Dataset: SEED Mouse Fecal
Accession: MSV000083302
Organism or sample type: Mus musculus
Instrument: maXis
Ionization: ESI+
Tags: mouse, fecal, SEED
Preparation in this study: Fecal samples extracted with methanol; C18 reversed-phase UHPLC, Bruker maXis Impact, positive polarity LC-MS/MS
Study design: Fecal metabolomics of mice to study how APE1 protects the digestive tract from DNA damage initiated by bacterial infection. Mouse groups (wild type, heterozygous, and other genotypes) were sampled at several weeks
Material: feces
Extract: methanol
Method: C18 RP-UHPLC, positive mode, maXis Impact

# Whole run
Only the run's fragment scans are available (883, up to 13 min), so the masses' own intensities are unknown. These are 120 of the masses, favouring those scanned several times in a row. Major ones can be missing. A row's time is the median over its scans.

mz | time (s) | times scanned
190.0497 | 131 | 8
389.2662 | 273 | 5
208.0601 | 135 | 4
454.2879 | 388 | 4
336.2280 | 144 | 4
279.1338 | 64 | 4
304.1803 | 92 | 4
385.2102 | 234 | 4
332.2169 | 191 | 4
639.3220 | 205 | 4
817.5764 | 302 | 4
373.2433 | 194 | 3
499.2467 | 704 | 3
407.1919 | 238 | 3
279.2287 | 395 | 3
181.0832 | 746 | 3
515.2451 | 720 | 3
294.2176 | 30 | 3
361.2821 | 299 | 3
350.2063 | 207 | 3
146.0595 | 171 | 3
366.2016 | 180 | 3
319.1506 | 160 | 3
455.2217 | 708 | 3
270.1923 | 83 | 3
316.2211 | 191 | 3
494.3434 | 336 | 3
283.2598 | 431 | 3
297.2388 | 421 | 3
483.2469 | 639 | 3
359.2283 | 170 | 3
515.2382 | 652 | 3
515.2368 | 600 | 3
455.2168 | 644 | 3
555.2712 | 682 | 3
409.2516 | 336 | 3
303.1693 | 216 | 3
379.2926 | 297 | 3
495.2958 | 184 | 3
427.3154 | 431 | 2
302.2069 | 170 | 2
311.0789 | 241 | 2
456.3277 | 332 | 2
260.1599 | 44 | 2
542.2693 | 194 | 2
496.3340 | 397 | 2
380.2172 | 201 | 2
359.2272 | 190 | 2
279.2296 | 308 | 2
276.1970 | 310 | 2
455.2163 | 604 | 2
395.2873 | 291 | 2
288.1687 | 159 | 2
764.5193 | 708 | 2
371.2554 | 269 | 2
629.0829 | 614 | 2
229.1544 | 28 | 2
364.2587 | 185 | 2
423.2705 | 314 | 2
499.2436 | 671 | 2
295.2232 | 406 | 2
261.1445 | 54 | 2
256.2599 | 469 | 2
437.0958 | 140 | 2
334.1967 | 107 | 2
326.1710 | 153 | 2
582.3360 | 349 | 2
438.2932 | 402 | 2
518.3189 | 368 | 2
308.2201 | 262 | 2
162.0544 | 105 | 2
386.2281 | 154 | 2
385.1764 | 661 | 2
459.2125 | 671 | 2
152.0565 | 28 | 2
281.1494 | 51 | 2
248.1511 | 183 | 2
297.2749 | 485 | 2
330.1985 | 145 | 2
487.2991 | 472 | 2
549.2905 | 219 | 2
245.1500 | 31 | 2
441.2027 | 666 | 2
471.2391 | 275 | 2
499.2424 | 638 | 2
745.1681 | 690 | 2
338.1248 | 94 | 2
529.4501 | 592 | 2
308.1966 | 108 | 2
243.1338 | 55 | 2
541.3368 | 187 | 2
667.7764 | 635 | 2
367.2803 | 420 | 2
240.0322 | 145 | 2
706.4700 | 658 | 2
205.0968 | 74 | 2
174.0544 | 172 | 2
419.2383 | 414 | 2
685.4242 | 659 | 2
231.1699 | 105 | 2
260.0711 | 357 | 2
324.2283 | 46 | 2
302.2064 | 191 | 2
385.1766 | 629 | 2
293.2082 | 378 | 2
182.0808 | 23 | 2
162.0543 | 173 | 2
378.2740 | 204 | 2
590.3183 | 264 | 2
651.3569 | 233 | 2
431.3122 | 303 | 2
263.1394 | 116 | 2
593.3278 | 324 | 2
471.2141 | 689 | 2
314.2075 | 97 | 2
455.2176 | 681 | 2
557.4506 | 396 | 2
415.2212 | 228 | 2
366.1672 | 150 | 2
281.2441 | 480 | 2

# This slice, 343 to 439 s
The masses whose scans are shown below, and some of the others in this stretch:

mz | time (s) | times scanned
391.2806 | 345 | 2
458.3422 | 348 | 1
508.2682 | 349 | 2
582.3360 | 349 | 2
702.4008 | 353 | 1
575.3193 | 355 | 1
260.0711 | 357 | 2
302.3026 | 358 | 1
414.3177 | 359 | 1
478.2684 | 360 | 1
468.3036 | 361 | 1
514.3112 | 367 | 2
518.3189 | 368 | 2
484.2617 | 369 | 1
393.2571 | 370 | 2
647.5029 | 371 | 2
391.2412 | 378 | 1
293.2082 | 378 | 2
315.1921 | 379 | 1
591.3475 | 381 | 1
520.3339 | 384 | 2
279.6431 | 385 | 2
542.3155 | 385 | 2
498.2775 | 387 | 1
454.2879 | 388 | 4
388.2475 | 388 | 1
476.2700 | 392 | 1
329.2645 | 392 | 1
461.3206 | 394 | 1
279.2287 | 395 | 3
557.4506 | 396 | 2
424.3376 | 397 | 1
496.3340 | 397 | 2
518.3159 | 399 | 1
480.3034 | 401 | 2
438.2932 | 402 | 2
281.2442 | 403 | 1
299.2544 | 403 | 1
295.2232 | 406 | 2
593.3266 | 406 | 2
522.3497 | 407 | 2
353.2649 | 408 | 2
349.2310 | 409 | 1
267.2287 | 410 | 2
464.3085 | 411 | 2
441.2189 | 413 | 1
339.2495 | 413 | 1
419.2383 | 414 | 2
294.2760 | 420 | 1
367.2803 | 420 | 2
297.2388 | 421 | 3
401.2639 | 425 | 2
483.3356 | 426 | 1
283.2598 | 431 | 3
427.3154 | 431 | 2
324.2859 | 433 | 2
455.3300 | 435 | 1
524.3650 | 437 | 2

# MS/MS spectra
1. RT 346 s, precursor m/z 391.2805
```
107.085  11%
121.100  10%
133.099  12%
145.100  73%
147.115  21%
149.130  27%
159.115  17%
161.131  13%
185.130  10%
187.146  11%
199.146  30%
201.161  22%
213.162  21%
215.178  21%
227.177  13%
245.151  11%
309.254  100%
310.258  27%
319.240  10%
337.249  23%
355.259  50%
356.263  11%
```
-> Neutral formula C24H38O4 ([M+H]+); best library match 12-Ketolithocholic acid, SMILES CC(CCC(=O)O)C1CCC2C3CCC4CC(O)CCC4(C)C3CC(=O)C12C. Class: Lipids and lipid-like molecules > Steroids and steroid derivatives.
Annotated peaks:
m/z 107.085 C8H11+
m/z 121.100 C9H13+
m/z 133.099 C10H13+
m/z 145.100 C11H13+
m/z 147.115 C11H15+
m/z 149.130 C11H17+
m/z 159.115 C12H15+
m/z 161.131 C12H17+
m/z 185.130 C14H17+
m/z 187.146 C14H19+
m/z 199.146 C15H19+
m/z 201.161 C15H21+
m/z 213.162 C16H21+
m/z 215.178 C16H23+
m/z 227.177 C17H23+
m/z 245.151 C16H21O2+
m/z 309.254 C23H33+
m/z 319.240 C24H31+
m/z 337.249 C24H33O+ (loss of 3 H2O)
m/z 355.259 C24H35O2+ (loss of 2 H2O)

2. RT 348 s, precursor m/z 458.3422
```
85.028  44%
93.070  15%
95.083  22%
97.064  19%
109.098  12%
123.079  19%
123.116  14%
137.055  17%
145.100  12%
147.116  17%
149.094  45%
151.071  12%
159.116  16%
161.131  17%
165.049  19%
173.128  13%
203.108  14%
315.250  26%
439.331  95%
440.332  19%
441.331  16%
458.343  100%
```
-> Likely formula C25H47NO6 ([M+H]+, ion C25H48NO6+). This scan alone may not settle the call.
Annotated peaks:
m/z 85.028 C4H5O2+
m/z 93.070 C7H9+
m/z 95.083 C7H11+
m/z 97.064 C6H9O+
m/z 123.079 C8H11O+
m/z 123.116 C9H15+
m/z 145.100 C11H13+
m/z 147.116 C11H15+
m/z 149.094 C10H13O+
m/z 159.116 C12H15+
m/z 161.131 C12H17+
m/z 203.108 C13H15O2+
m/z 315.250 C18H35O4+
m/z 458.343 C25H48NO6+ precursor

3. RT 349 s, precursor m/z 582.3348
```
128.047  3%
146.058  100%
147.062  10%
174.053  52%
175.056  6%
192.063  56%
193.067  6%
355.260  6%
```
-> Ion formula probably C34H48NO7+.
Annotated peaks:
m/z 146.058 C9H8NO+
m/z 174.053 C10H8NO2+
m/z 192.063 C10H10NO3+
m/z 355.260 C24H35O2+

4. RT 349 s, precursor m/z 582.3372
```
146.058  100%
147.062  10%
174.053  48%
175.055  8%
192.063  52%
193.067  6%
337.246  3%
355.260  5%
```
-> Ion formula probably C34H48NO7+.
Annotated peaks:
m/z 146.058 C9H8NO+
m/z 174.053 C10H8NO2+
m/z 192.063 C10H10NO3+
m/z 355.260 C24H35O2+

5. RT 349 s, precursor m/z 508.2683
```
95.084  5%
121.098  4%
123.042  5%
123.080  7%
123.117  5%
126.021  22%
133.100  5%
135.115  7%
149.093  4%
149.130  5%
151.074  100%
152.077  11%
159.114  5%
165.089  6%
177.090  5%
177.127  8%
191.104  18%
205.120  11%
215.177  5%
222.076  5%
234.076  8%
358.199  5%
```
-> Likely formula C27H41NO6S ([M+H]+, ion C27H42NO6S+). Likely class: Prenol lipids.
Possible structures for C27H41NO6S [M+H]+ (probability):
CC(=CCCC1(C)CCc2cc(O)c(C)c(C)c2O1)CCC=C(C)CCC(=O)NCCS(=O)(=O)O (in silico) 21%
something else 79%
Annotated peaks:
m/z 95.084 C7H11+
m/z 123.042 C7H7O2+
m/z 123.080 C8H11O+
m/z 123.117 C9H15+
m/z 126.021 C2H8NO3S+
m/z 133.100 C10H13+
m/z 135.115 C10H15+
m/z 151.074 C9H11O2+
m/z 165.089 C10H13O2+
m/z 177.090 C11H13O2+
m/z 177.127 C12H17O+
m/z 191.104 C12H15O2+
m/z 205.120 C13H17O2+
m/z 215.177 C16H23+
m/z 222.076 C11H12NO4+
m/z 234.076 C12H12NO4+

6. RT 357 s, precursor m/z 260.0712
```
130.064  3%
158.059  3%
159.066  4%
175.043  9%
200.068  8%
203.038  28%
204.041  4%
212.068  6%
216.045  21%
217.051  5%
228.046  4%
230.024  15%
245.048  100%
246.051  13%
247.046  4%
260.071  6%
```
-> Likely formula C14H13NO2S ([M+H]+, ion C14H14NO2S+).
Annotated peaks:
m/z 200.068 C12H10NO2+ (loss of C2H4S)
m/z 212.068 C13H10NO2+ (loss of CH4S)
m/z 216.045 C12H10NOS+ (loss of C2H4O)
m/z 230.024 C12H8NO2S+ (loss of C2H6)
m/z 260.071 C14H14NO2S+ precursor

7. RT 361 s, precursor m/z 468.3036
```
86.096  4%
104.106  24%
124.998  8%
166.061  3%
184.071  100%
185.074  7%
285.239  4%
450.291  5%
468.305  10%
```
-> Ion formula C22H47NO7P+; adduct and structure open. Likely class: Glycerophospholipids. This scan alone may not settle the call.
Annotated peaks:
m/z 104.106 C5H14NO+
m/z 124.998 C2H6O4P+
m/z 184.071 C5H15NO4P+
m/z 285.239 C17H33O3+
m/z 450.291 C22H45NO6P+ (loss of H2O)
m/z 468.305 C22H47NO7P+ precursor

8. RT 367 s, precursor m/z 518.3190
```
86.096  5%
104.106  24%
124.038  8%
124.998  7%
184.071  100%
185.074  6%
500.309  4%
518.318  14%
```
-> Likely formula C26H48NO7P ([M+H]+, ion C26H49NO7P+). Likely class: Glycerophospholipids.
Annotated peaks:
m/z 86.096 C5H12N+
m/z 104.106 C5H14NO+
m/z 124.038 C6H6NO2+
m/z 124.998 C2H6O4P+
m/z 184.071 C5H15NO4P+
m/z 500.309 C26H47NO6P+ (loss of H2O)
m/z 518.318 C26H49NO7P+ precursor

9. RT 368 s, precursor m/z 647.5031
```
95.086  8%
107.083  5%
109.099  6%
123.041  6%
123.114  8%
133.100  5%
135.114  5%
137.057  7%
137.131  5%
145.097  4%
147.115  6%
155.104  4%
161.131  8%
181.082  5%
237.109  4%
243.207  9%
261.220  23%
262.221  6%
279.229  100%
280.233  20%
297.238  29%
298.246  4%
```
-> Ion formula probably C36H71O9+.
Annotated peaks:
m/z 95.086 C7H11+
m/z 109.099 C8H13+
m/z 133.100 C10H13+
m/z 135.114 C10H15+
m/z 137.131 C10H17+
m/z 147.115 C11H15+
m/z 155.104 C9H15O2+
m/z 161.131 C12H17+
m/z 243.207 C18H27+
m/z 261.220 C18H29O+
m/z 279.229 C18H31O2+

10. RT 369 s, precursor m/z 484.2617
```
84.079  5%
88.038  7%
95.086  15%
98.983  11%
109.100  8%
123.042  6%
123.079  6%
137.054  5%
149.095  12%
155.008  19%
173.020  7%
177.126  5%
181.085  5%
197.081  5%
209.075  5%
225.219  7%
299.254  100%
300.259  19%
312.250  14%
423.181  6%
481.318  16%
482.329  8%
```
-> Tentatively the lipid LPS 15:0 (C21H42NO9P, [M+H]+).
Annotated peaks:
m/z 84.079 C5H10N+
m/z 88.038 C3H6NO2+
m/z 95.086 C7H11+
m/z 98.983 H4O4P+
m/z 109.100 C8H13+
m/z 123.042 C7H7O2+
m/z 123.079 C8H11O+
m/z 149.095 C10H13O+
m/z 173.020 C3H10O6P+
m/z 177.126 C12H17O+
m/z 181.085 C10H13O3+
m/z 197.081 C10H13O4+
m/z 225.219 C15H29O+
m/z 299.254 C18H35O3+
m/z 312.250 C18H34NO3+

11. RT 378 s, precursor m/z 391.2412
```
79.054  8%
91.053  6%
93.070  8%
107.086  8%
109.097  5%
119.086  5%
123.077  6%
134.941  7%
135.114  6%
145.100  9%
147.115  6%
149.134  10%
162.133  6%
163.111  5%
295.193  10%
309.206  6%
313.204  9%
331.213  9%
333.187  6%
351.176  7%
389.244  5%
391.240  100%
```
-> Ion formula probably C21H36NaO5+. This scan alone may not settle the call.
Annotated peaks:
m/z 79.054 C6H7+
m/z 93.070 C7H9+
m/z 107.086 C8H11+
m/z 119.086 C9H11+
m/z 123.077 C6H12NaO+
m/z 145.100 C11H13+
m/z 163.111 C11H15O+
m/z 295.193 C17H27O4+ (loss of C4H9NaO)
m/z 309.206 C18H29O4+ (loss of C3H7NaO)
m/z 391.240 C21H36NaO5+ precursor

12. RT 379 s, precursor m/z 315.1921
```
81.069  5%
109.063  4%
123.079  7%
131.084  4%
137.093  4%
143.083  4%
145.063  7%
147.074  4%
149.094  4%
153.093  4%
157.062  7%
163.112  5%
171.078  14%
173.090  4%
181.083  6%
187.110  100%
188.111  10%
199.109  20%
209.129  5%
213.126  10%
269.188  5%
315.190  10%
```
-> Ion formula C18H28NaO3+; adduct and structure open. This ion alone may not settle the call.
Annotated peaks:
m/z 157.062 C9H10NaO+
m/z 163.112 C11H15O+
m/z 181.083 C8H14NaO3+
m/z 199.109 C12H16NaO+
m/z 269.188 C17H26NaO+ (loss of CH2O2)
m/z 315.190 C18H28NaO3+ precursor

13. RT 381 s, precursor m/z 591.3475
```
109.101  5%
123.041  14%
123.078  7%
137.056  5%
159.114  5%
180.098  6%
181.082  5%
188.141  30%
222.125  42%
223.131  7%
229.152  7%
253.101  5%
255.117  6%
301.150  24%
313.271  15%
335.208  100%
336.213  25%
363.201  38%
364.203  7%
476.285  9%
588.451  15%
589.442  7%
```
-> Ion formula probably C34H47N4O5+.
Annotated peaks:
m/z 109.101 C8H13+
m/z 123.041 C2H7N2O4+
m/z 137.056 C3H9N2O4+
m/z 181.082 C5H13N2O5+
m/z 188.141 C13H18N+
m/z 229.152 C11H21N2O3+
m/z 253.101 C20H13+
m/z 255.117 C20H15+
m/z 313.271 C19H37O3+
m/z 363.201 C18H27N4O4+
m/z 476.285 C29H38N3O3+

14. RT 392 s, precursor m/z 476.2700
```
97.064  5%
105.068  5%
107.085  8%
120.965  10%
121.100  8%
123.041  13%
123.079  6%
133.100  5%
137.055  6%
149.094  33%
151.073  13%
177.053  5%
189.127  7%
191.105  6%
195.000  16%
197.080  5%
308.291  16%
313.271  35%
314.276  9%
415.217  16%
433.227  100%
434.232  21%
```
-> Likely the lipid LPE 16:0 (C21H44NO7P, [M+Na]+).
Annotated peaks:
m/z 97.064 C6H9O+
m/z 107.085 C8H11+
m/z 123.041 C5H8NaO2+
m/z 133.100 C10H13+
m/z 137.055 C6H10NaO2+
m/z 189.127 C13H17O+
m/z 313.271 C19H37O3+
m/z 415.217 C19H37NaO6P+ (loss of C2H7NO)
m/z 433.227 C19H39NaO7P+ (loss of C2H5N)

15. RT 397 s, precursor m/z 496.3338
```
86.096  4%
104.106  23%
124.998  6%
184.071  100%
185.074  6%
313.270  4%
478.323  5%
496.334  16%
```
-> Ion formula C24H51NO7P+; adduct and structure open. Likely class: Glycerophospholipids.
Annotated peaks:
m/z 104.106 C5H14NO+
m/z 124.998 C2H6O4P+
m/z 184.071 C5H15NO4P+
m/z 313.270 C19H37O3+
m/z 478.323 C24H49NO6P+ (loss of H2O)
m/z 496.334 C24H51NO7P+ precursor

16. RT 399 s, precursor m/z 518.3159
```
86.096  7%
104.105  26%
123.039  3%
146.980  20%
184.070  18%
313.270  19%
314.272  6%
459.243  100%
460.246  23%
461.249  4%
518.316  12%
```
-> [M+Na]+ of LPC 16:0, C24H50NO7P.
Annotated peaks:
m/z 86.096 C5H12N+
m/z 104.105 C5H14NO+
m/z 146.980 C2H5NaO4P+
m/z 313.270 C19H37O3+
m/z 459.243 C21H41NaO7P+ (loss of C3H9N)
m/z 518.316 C24H50NNaO7P+ precursor

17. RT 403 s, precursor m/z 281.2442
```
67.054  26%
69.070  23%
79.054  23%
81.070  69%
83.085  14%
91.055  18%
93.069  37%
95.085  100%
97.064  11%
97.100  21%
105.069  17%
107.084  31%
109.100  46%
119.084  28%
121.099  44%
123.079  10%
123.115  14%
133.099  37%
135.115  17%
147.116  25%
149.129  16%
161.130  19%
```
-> Ion formula C18H33O2+; adduct and structure open. This scan alone may not settle the call.
Annotated peaks:
m/z 67.054 C5H7+
m/z 69.070 C5H9+
m/z 79.054 C6H7+
m/z 81.070 C6H9+
m/z 83.085 C6H11+
m/z 91.055 C7H7+
m/z 93.069 C7H9+
m/z 95.085 C7H11+
m/z 97.064 C6H9O+
m/z 97.100 C7H13+
m/z 105.069 C8H9+
m/z 107.084 C8H11+
m/z 109.100 C8H13+
m/z 119.084 C9H11+
m/z 121.099 C9H13+
m/z 123.079 C8H11O+
m/z 123.115 C9H15+
m/z 133.099 C10H13+
m/z 135.115 C10H15+
m/z 147.116 C11H15+

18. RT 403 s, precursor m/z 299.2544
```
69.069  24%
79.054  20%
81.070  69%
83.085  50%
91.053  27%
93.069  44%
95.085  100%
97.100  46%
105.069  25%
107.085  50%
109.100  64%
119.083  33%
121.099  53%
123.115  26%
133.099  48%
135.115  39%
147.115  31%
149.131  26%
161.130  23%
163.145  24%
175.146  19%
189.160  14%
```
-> Tentatively the lipid FA 18:1;O (C18H34O3, [M+H]+).
Annotated peaks:
m/z 69.069 C5H9+
m/z 79.054 C6H7+
m/z 81.070 C6H9+
m/z 83.085 C6H11+
m/z 91.053 C7H7+
m/z 93.069 C7H9+
m/z 95.085 C7H11+
m/z 97.100 C7H13+
m/z 105.069 C8H9+
m/z 107.085 C8H11+
m/z 109.100 C8H13+
m/z 119.083 C9H11+
m/z 121.099 C9H13+
m/z 123.115 C9H15+
m/z 133.099 C10H13+
m/z 135.115 C10H15+
m/z 147.115 C11H15+
m/z 149.131 C11H17+

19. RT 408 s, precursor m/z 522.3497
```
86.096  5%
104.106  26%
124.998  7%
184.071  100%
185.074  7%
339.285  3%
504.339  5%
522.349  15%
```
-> Ion formula C26H53NO7P+; adduct and structure open. Likely class: Glycerophospholipids.
Annotated peaks:
m/z 86.096 C5H12N+
m/z 104.106 C5H14NO+
m/z 124.998 C2H6O4P+
m/z 184.071 C5H15NO4P+
m/z 504.339 C26H51NO6P+ (loss of H2O)
m/z 522.349 C26H53NO7P+ precursor

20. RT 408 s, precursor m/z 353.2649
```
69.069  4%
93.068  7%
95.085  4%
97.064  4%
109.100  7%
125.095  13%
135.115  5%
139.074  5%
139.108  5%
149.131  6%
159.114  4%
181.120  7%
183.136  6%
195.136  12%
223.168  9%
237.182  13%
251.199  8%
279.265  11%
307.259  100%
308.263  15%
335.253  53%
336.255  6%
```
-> Likely formula C21H36O4 ([M+H]+, ion C21H37O4+).
Annotated peaks:
m/z 93.068 C7H9+
m/z 95.085 C7H11+
m/z 97.064 C6H9O+
m/z 109.100 C8H13+
m/z 125.095 C8H13O+
m/z 135.115 C10H15+
m/z 139.074 C8H11O2+
m/z 149.131 C11H17+
m/z 181.120 C11H17O2+
m/z 183.136 C11H19O2+
m/z 195.136 C12H19O2+
m/z 223.168 C14H23O2+
m/z 237.182 C15H25O2+
m/z 251.199 C16H27O2+
m/z 279.265 C19H35O+ (loss of C2H2O3)
m/z 307.259 C20H35O2+ (loss of CH2O2)
m/z 335.253 C21H35O3+ (loss of H2O)

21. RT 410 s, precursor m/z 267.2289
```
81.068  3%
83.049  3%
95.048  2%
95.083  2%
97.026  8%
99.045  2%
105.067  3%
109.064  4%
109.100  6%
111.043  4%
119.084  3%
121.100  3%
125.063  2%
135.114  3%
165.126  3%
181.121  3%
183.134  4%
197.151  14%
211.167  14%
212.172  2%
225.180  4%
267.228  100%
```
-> Likely formula C17H30O2 ([M+H]+, ion C17H31O2+).
Possible structures for C17H30O2 [M+H]+ (probability):
4-dodecyl-2-methyl-2H-furan-5-one, CCCCCCCCCCCCC1=CC(C)OC1=O 10%
2-heptyl-4-hexyl-2H-furan-5-one, CCCCCCCC1C=C(CCCCCC)C(=O)O1 5%
3-tridecyl-2H-furan-5-one, CCCCCCCCCCCCCC1=CC(=O)OC1 3%
something else 82%
Annotated peaks:
m/z 81.068 C6H9+
m/z 83.049 C5H7O+
m/z 95.048 C6H7O+
m/z 95.083 C7H11+
m/z 97.026 C5H5O2+
m/z 99.045 C5H7O2+
m/z 109.064 C7H9O+
m/z 109.100 C8H13+
m/z 111.043 C6H7O2+
m/z 119.084 C9H11+
m/z 121.100 C9H13+
m/z 165.126 C11H17O+
m/z 181.121 C11H17O2+ (loss of C6H14)
m/z 197.151 C12H21O2+ (loss of C5H10)
m/z 211.167 C13H23O2+ (loss of C4H8)
m/z 267.228 C17H31O2+ precursor

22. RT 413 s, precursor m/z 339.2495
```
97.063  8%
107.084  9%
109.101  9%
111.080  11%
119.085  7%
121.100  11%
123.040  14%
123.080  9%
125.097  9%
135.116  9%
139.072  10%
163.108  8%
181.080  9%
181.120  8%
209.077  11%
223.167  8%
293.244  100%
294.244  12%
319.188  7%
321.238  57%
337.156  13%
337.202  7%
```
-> Ion formula probably C20H35O4+.
Annotated peaks:
m/z 97.063 C6H9O+
m/z 107.084 C8H11+
m/z 109.101 C8H13+
m/z 111.080 C7H11O+
m/z 119.085 C9H11+
m/z 121.100 C9H13+
m/z 123.080 C8H11O+
m/z 125.097 C8H13O+
m/z 135.116 C10H15+
m/z 181.120 C11H17O2+
m/z 223.167 C14H23O2+
m/z 293.244 C19H33O2+ (loss of CH2O2)
m/z 321.238 C20H33O3+ (loss of H2O)

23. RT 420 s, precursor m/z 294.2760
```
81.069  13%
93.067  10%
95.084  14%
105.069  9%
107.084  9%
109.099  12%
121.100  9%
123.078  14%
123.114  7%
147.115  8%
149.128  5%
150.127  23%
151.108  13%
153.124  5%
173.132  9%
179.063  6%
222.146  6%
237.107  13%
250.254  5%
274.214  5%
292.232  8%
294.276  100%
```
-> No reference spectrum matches. Candidate ion formulas, none certain: C19H36NO+, score 0.29.

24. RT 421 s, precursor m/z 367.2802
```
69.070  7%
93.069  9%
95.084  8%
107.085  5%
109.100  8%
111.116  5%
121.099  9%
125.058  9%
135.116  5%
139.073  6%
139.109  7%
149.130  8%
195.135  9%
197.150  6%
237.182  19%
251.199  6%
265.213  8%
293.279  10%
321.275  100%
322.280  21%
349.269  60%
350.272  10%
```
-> Likely formula C22H38O4 ([M+H]+, ion C22H39O4+).
Annotated peaks:
m/z 69.070 C5H9+
m/z 93.069 C7H9+
m/z 95.084 C7H11+
m/z 107.085 C8H11+
m/z 109.100 C8H13+
m/z 111.116 C8H15+
m/z 121.099 C9H13+
m/z 125.058 C7H9O2+
m/z 135.116 C10H15+
m/z 139.073 C8H11O2+
m/z 149.130 C11H17+
m/z 195.135 C12H19O2+
m/z 237.182 C15H25O2+
m/z 251.199 C16H27O2+
m/z 265.213 C17H29O2+
m/z 293.279 C20H37O+ (loss of C2H2O3)
m/z 321.275 C21H37O2+ (loss of CH2O2)
m/z 349.269 C22H37O3+ (loss of H2O)

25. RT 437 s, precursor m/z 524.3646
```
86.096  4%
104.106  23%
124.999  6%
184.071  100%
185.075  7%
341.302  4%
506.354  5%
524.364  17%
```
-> Ion formula C26H55NO7P+; adduct and structure open. Likely class: Glycerophospholipids.
Annotated peaks:
m/z 104.106 C5H14NO+
m/z 124.999 C2H6O4P+
m/z 184.071 C5H15NO4P+
m/z 341.302 C21H41O3+
m/z 506.354 C26H53NO6P+ (loss of H2O)
m/z 524.364 C26H55NO7P+ precursor

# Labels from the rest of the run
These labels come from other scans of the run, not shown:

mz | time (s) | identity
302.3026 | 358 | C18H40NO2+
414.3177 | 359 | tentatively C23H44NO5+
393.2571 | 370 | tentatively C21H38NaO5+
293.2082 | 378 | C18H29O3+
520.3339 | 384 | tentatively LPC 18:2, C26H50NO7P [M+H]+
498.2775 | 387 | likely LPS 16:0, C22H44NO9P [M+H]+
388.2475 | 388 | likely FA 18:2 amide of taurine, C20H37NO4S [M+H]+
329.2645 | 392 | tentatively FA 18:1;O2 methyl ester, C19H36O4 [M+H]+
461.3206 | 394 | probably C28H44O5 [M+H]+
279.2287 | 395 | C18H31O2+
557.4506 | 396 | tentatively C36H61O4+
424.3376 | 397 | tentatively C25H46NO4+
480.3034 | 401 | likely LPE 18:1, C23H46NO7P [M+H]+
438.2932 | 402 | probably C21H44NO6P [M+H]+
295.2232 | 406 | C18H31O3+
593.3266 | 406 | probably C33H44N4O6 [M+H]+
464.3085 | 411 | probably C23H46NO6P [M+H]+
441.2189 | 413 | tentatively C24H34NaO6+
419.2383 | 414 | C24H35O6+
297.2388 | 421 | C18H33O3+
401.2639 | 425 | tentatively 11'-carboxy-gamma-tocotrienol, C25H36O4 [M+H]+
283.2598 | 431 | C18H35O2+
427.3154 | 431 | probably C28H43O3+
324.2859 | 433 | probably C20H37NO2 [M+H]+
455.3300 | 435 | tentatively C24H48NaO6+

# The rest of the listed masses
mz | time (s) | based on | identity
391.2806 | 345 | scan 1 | putatively 12-Ketolithocholic acid, C24H38O4 [M+H]+
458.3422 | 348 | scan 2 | probably C25H47NO6 [M+H]+
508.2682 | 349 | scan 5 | probably C27H41NO6S [M+H]+
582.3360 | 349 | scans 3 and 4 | tentatively C34H48NO7+
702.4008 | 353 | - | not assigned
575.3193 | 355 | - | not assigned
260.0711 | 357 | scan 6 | probably C14H13NO2S [M+H]+
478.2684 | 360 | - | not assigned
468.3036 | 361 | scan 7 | probably C22H47NO7P+
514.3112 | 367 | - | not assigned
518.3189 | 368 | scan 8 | probably C26H48NO7P [M+H]+
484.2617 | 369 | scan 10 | tentatively LPS 15:0, C21H42NO9P [M+H]+
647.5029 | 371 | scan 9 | tentatively C36H71O9+
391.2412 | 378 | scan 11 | tentatively C21H36NaO5+
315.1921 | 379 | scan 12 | probably C18H28NaO3+
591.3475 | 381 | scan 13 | tentatively C34H47N4O5+
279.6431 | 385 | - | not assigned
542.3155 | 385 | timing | probably [M+Na]+ of the molecule that gives 520.3339 (tentatively LPC 18:2)
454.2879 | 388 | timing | probably [M+H]+ of the molecule that gives 476.2700 (likely LPE 16:0)
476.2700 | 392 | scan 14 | likely LPE 16:0, C21H44NO7P [M+Na]+
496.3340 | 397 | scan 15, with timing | probably [M+H]+ of the molecule that gives 518.3159 (LPC 16:0)
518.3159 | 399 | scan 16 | LPC 16:0, C24H50NO7P [M+Na]+
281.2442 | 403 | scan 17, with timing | probably [M+H-H2O]+ of the molecule that gives 299.2544 (tentatively FA 18:1;O)
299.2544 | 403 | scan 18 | tentatively FA 18:1;O, C18H34O3 [M+H]+
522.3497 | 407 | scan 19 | C26H53NO7P+
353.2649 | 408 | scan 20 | probably C21H36O4 [M+H]+
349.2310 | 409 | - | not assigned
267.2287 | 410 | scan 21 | probably C17H30O2 [M+H]+
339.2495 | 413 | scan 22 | tentatively C20H35O4+
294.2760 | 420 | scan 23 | not assigned
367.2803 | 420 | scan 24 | probably C22H38O4 [M+H]+
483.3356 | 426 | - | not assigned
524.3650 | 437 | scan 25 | C26H55NO7P+

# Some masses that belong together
- At 384 s, 2 masses probably come from one molecule, tentatively LPC 18:2 (C26H50NO7P): 520.3339 [M+H]+ and 542.3155 [M+Na]+.
- At 392 s, 2 masses probably come from one molecule, likely LPE 16:0 (C21H44NO7P): 476.2700 [M+Na]+ and 454.2879 [M+H]+.
- At 399 s, 2 masses probably come from one molecule, LPC 16:0 (C24H50NO7P): 518.3159 [M+Na]+ and 496.3340 [M+H]+.
- At 403 s, 2 masses probably come from one molecule, tentatively FA 18:1;O (C18H34O3): 299.2544 [M+H]+ and 281.2442 [M+H-H2O]+.